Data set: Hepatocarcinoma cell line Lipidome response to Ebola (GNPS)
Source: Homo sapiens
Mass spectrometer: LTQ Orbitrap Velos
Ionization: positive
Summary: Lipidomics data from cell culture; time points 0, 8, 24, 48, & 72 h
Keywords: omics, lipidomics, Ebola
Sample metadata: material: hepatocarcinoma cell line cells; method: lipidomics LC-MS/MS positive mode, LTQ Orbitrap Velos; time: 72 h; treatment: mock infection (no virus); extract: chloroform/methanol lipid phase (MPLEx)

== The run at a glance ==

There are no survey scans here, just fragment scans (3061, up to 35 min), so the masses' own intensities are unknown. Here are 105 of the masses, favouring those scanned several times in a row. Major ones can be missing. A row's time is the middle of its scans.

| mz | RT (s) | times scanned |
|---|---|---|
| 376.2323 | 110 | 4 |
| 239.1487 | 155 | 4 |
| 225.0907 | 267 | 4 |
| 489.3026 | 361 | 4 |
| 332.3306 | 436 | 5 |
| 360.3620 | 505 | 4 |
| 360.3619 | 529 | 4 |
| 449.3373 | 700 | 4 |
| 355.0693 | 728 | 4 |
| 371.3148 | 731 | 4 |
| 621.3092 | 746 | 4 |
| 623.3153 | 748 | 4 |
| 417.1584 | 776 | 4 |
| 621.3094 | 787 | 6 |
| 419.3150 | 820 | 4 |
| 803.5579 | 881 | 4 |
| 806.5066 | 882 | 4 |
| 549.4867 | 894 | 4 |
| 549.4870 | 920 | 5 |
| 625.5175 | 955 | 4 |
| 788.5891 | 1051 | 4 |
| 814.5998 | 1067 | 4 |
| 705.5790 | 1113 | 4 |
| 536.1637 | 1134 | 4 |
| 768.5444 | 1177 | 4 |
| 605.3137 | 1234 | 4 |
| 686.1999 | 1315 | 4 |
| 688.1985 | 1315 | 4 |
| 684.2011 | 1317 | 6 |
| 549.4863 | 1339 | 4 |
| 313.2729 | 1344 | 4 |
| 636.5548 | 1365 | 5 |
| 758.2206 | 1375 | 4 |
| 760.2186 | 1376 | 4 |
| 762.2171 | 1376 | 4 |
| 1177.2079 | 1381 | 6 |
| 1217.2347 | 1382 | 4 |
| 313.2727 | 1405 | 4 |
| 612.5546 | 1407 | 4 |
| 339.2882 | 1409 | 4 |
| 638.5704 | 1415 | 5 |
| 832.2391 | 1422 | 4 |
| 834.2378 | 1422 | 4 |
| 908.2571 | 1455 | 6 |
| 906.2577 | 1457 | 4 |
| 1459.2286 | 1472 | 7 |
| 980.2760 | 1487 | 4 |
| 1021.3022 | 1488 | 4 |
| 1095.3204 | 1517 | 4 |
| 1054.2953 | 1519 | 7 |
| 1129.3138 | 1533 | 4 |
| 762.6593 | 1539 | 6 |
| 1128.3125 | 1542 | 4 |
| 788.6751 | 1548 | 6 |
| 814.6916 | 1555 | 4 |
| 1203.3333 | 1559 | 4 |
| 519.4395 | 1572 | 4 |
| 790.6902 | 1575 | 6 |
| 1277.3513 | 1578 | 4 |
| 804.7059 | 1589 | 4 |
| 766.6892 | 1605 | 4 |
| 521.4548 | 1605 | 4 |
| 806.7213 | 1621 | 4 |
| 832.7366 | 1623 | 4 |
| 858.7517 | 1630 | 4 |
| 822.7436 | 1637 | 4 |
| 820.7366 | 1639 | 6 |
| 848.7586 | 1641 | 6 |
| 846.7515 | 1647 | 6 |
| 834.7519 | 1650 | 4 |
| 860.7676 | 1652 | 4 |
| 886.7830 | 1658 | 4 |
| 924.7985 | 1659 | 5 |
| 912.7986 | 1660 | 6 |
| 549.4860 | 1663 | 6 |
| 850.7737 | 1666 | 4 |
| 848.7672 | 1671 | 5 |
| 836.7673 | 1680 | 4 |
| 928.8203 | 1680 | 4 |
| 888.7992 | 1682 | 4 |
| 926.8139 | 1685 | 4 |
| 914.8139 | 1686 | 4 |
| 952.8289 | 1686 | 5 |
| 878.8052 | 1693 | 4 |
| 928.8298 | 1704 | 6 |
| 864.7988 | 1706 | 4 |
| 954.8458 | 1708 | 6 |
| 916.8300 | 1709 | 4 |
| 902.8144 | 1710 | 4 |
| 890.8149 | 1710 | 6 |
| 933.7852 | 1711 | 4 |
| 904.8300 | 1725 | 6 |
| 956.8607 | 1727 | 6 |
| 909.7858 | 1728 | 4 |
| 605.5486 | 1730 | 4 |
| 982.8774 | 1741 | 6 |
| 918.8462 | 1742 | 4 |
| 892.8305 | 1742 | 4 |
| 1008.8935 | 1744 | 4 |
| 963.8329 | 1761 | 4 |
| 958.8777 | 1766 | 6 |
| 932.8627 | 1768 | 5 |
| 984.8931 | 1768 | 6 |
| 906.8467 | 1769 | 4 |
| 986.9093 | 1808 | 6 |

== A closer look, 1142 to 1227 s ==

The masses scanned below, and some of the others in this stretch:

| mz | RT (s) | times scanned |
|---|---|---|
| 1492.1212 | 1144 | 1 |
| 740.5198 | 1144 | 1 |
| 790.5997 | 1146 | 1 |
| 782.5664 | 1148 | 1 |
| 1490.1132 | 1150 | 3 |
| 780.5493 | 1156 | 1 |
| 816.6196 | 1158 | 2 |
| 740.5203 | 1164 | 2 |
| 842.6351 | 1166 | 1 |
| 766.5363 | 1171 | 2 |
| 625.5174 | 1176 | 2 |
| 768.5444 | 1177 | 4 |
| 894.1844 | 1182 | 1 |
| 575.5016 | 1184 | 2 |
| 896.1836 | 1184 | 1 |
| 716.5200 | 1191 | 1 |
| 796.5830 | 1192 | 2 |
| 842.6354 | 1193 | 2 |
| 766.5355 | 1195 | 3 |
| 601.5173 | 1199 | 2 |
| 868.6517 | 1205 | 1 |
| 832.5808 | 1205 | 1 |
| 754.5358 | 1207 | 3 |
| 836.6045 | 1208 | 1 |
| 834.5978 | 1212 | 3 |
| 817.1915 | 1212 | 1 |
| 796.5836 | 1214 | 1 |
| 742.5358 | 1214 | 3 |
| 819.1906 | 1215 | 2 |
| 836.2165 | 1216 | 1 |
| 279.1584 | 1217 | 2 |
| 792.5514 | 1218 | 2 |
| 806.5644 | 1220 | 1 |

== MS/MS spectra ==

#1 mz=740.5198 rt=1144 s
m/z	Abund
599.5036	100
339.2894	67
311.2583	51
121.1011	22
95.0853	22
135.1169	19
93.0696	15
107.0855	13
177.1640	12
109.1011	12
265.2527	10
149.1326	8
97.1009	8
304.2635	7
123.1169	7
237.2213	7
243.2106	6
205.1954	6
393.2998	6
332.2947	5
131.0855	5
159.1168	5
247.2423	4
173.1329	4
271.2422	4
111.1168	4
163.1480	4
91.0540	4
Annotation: Fragments are those of a phosphatidylethanolamine. Mass fits PE 36:4, C41H74NO8P, as [M+H]+.
Peak formulas, by exact mass:
93.0696: C7H9+
95.0853: C7H11+
97.1009: C7H13+
107.0855: C8H11+
109.1011: C8H13+
111.1168: C8H15+
121.1011: C9H13+
123.1169: C9H15+
131.0855: C10H11+
135.1169: C10H15+
149.1326: C11H17+
159.1168: C12H15+
163.1480: C12H19+
173.1329: C13H17+
177.1640: C13H21+
205.1954: C15H25+
237.2213: C16H29O+
243.2106: C18H27+
247.2423: C18H31+
265.2527: C18H33O+
271.2422: C20H31+
304.2635: C20H34NO+
311.2583: C19H35O3+
332.2947: C22H38NO+
339.2894: C21H39O3+
393.2998: C24H41O4+
599.5036: C39H67O4+ (loss of C2H8NO4P)

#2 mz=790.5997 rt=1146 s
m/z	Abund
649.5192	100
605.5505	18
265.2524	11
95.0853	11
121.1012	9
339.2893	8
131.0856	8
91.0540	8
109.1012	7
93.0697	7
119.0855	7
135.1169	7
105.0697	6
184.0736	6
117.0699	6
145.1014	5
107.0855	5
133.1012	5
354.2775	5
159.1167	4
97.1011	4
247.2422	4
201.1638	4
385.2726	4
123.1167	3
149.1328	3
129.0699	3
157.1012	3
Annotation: By mass alone: 145.1014 C11H13+, 135.1169 C10H15+, 133.1012 C10H13+, 131.0856 C10H11+, 121.1012 C9H13+, 119.0855 C9H11+, 117.0699 C9H9+, 109.1012 C8H13+, 107.0855 C8H11+, 105.0697 C8H9+, 95.0853 C7H11+, 93.0697 C7H9+, 91.0540 C7H7+. No formula scored well. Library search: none.

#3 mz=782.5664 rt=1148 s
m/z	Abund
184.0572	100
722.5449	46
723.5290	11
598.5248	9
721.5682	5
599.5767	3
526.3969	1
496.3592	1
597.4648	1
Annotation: Tentative composition C44H81NO8P+.

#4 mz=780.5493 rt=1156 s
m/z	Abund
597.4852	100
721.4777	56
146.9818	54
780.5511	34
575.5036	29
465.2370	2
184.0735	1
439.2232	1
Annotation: Ion C42H80NNaO8P+, likely [M+Na]+ of C42H80NO8P; structure open. Estimated probability 0.83. Class: Glycerophospholipids.
Peak formulas, by exact mass:
146.9818: C2H5NaO4P+
575.5036: C37H67O4+
721.4777: C39H71NaO8P+ (loss of C3H9N)
780.5511: precursor

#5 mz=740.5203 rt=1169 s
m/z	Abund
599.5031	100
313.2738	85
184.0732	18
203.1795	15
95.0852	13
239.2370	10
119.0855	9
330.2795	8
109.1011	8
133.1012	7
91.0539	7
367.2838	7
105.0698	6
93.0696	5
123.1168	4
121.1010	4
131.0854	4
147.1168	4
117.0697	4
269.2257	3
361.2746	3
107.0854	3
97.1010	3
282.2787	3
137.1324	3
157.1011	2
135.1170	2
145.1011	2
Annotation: The ion is C41H75NO8P+. Estimated probability 1.00. Class: Glycerophospholipids.
Peak formulas, by exact mass:
91.0539: C7H7+
93.0696: C7H9+
95.0852: C7H11+
105.0698: C8H9+
109.1011: C8H13+
119.0855: C9H11+
123.1168: C9H15+
133.1012: C10H13+
184.0732: C5H15NO4P+
203.1795: C15H23+
239.2370: C16H31O+
313.2738: C19H37O3+
330.2795: C22H36NO+
367.2838: C22H39O4+
599.5031: C39H67O4+ (loss of C2H8NO4P)

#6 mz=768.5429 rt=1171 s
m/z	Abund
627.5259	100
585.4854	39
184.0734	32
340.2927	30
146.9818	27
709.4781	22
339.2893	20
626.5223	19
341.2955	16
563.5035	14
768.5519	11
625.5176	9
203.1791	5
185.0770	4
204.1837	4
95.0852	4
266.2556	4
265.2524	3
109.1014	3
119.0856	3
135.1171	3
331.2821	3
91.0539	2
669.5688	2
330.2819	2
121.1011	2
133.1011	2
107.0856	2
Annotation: Tentative composition C43H77NO8P+. Estimated probability 0.85. Class: Glycerophospholipids. What was isolated is the M+2 isotope of that ion.

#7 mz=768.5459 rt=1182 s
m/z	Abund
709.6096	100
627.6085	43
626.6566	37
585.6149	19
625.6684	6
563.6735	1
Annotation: Tentative composition C41H80NNaO8P+. This scan alone may not settle the call. Some main peaks are unassigned, so the spectrum may be mixed.

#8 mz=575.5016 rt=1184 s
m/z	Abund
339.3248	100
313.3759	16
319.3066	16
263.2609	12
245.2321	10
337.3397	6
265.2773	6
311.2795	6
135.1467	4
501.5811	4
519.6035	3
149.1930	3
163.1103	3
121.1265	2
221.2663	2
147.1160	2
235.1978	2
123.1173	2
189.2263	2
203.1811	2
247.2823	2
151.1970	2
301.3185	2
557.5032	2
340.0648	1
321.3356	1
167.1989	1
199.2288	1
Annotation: Tentative composition C37H67O4+. Estimated probability 0.79.
Peak formulas, by exact mass:
339.3248: C22H43O2+

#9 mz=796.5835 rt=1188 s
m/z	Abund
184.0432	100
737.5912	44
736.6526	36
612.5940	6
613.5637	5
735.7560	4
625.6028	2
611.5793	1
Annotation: Tentative composition C45H83NO8P+. Estimated probability 0.72. Class: Glycerophospholipids.
Peak formulas, by exact mass:
612.5940: C38H78NO4+ (loss of C7H5O4P)

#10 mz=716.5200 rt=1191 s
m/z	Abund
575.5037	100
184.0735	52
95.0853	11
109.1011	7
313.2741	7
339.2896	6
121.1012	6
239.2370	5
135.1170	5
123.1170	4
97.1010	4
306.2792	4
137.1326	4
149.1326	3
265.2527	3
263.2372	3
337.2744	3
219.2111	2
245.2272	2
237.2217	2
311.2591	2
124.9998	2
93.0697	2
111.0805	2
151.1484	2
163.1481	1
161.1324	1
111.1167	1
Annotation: The ion is C39H75NO8P+. Estimated probability 1.00. Class: Glycerophospholipids.
Peak formulas, by exact mass:
95.0853: C7H11+
109.1011: C8H13+
121.1012: C9H13+
123.1170: C9H15+
135.1170: C10H15+
184.0735: C5H15NO4P+
239.2370: C16H31O+
313.2741: C19H37O3+
339.2896: C21H39O3+
575.5037: C37H67O4+ (loss of C2H8NO4P)

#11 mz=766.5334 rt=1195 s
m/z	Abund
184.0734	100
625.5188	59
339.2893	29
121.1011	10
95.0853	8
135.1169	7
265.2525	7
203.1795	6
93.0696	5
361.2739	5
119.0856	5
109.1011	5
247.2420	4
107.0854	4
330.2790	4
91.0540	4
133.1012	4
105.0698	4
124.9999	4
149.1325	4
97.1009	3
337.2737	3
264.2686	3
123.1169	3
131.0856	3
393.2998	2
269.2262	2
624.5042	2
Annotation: The ion is C43H77NO8P+. Estimated probability 1.00. Class: Glycerophospholipids.
Peak formulas, by exact mass:
91.0540: C7H7+
93.0696: C7H9+
95.0853: C7H11+
107.0854: C8H11+
109.1011: C8H13+
119.0856: C9H11+
121.1011: C9H13+
133.1012: C10H13+
135.1169: C10H15+
184.0734: C5H15NO4P+
203.1795: C15H23+
247.2420: C18H31+
265.2525: C18H33O+
330.2790: C22H36NO+
339.2893: C21H39O3+
361.2739: C23H37O3+
625.5188: C41H69O4+ (loss of C2H8NO4P)

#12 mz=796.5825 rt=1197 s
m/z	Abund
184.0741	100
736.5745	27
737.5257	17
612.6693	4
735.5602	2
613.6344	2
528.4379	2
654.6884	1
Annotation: Tentative composition C45H83NO8P+. Estimated probability 0.86.
Peak formulas, by exact mass:
184.0741: C5H15NO4P+

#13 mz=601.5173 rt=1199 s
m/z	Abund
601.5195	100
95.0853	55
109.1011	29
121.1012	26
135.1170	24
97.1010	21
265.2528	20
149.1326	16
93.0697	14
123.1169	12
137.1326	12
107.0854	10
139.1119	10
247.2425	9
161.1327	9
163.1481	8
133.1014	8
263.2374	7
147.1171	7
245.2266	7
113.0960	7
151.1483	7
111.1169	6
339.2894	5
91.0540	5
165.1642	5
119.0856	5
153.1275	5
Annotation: Ion C39H69O4+, likely [M+H-H2O]+ of C39H70O5; structure open. Estimated probability 0.84.
Peak formulas, by exact mass:
91.0540: C7H7+
93.0697: C7H9+
95.0853: C7H11+
97.1010: C7H13+
107.0854: C8H11+
109.1011: C8H13+
111.1169: C8H15+
113.0960: C7H13O+
119.0856: C9H11+
121.1012: C9H13+
123.1169: C9H15+
133.1014: C10H13+
135.1170: C10H15+
137.1326: C10H17+
139.1119: C9H15O+
147.1171: C11H15+
149.1326: C11H17+
151.1483: C11H19+
153.1275: C10H17O+
161.1327: C12H17+
163.1481: C12H19+
165.1642: C12H21+
245.2266: C18H29+
247.2425: C18H31+
263.2374: C18H31O+
265.2528: C18H33O+
339.2894: C21H39O3+
601.5195: precursor

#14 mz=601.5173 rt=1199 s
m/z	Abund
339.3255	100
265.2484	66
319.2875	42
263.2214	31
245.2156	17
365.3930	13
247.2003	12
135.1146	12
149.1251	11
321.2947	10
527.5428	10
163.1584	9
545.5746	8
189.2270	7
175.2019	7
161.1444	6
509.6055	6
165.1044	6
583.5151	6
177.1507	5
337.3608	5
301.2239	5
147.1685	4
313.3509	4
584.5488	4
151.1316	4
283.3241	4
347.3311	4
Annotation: Tentative composition C39H69O4+.

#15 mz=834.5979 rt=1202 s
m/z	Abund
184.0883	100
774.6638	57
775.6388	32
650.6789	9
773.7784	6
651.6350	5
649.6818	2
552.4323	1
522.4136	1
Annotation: Ion C48H85NO8P+, likely [M+H]+ of C48H84NO8P; structure open. Estimated probability 0.93. Class: Glycerophospholipids. This scan alone may not settle the call.

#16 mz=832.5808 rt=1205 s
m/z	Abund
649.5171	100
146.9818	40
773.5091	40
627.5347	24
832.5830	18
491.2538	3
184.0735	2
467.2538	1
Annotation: A weak lead: PC 38:4, C46H84NO8P, [M+Na]+. Estimated probability 0.50.
Peak formulas, by exact mass:
146.9818: C2H5NaO4P+
627.5347: C41H71O4+
773.5091: C43H75NaO8P+ (loss of C3H9N)
832.5830: precursor

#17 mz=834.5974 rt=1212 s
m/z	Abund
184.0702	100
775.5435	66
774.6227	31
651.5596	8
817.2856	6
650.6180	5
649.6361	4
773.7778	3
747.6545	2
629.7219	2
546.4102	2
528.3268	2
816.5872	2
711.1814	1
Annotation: Tentative composition C48H85NO8P+.

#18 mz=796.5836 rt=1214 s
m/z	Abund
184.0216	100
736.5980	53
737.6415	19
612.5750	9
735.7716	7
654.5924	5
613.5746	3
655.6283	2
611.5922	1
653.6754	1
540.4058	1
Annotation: Tentative composition C45H83NO8P+. This scan alone may not settle the call.

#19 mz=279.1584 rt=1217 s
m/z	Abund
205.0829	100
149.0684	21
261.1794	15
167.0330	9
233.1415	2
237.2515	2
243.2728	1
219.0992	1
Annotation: Tentative composition C16H23O4+. Some main peaks are unassigned, so the spectrum may be mixed.

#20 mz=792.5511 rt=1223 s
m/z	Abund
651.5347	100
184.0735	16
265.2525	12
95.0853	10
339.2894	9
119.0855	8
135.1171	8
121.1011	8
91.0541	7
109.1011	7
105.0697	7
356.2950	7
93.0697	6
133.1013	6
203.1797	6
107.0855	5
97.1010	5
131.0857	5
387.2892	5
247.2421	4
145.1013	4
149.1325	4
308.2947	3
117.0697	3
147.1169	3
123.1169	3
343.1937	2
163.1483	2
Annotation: The ion is C45H79NO8P+. Estimated probability 1.00.
Peak formulas, by exact mass:
91.0541: C7H7+
93.0697: C7H9+
95.0853: C7H11+
97.1010: C7H13+
105.0697: C8H9+
107.0855: C8H11+
109.1011: C8H13+
119.0855: C9H11+
121.1011: C9H13+
131.0857: C10H11+
133.1013: C10H13+
135.1171: C10H15+
184.0735: C5H15NO4P+
203.1797: C15H23+
247.2421: C18H31+
265.2525: C18H33O+
339.2894: C21H39O3+
356.2950: C24H38NO+
387.2892: C25H39O3+
651.5347: C43H71O4+ (loss of C2H8NO4P)

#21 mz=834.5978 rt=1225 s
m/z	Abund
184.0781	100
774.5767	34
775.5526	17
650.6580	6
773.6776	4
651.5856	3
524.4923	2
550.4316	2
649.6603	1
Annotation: Tentative composition C48H85NO8P+. Some main peaks are unassigned, so the spectrum may be mixed.

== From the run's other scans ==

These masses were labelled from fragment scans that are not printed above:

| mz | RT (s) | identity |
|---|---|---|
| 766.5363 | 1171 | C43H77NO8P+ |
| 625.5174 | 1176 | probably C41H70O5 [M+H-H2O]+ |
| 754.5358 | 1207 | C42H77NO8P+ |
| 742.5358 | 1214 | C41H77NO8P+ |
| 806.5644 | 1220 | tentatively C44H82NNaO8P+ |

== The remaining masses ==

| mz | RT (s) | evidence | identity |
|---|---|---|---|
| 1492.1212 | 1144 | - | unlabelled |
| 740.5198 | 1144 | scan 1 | PE 36:4, C41H74NO8P [M+H]+ |
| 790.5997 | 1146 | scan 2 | unlabelled |
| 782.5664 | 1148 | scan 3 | tentatively C44H81NO8P+ |
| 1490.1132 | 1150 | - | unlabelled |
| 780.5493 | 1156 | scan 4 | probably C42H80NO8P [M+Na]+ |
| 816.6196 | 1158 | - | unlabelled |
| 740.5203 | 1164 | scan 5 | C41H75NO8P+ |
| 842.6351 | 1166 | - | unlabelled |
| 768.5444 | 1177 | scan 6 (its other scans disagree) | perhaps an isotope peak of C43H77NO8P+ |
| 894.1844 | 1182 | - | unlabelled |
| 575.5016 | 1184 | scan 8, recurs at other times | tentatively C37H67O4+ (perhaps background, or a peak's tail) |
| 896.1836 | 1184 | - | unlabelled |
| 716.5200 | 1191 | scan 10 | C39H75NO8P+ |
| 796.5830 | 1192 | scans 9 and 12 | tentatively C45H83NO8P+ |
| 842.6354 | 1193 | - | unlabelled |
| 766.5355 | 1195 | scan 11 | C43H77NO8P+ |
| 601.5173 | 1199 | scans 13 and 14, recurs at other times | probably C39H70O5 [M+H-H2O]+ (perhaps background, or a peak's tail) |
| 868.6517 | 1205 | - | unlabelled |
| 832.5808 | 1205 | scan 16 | tentatively PC 38:4, C46H84NO8P [M+Na]+ |
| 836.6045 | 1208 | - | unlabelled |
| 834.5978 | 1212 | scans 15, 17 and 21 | probably C48H84NO8P [M+H]+ |
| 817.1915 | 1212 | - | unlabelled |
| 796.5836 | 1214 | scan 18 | tentatively C45H83NO8P+ |
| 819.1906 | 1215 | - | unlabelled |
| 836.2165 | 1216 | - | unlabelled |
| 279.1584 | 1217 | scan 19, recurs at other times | tentatively C16H23O4+ (the spectrum may be mixed) (perhaps background, or a peak's tail) |
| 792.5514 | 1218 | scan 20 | C45H79NO8P+ |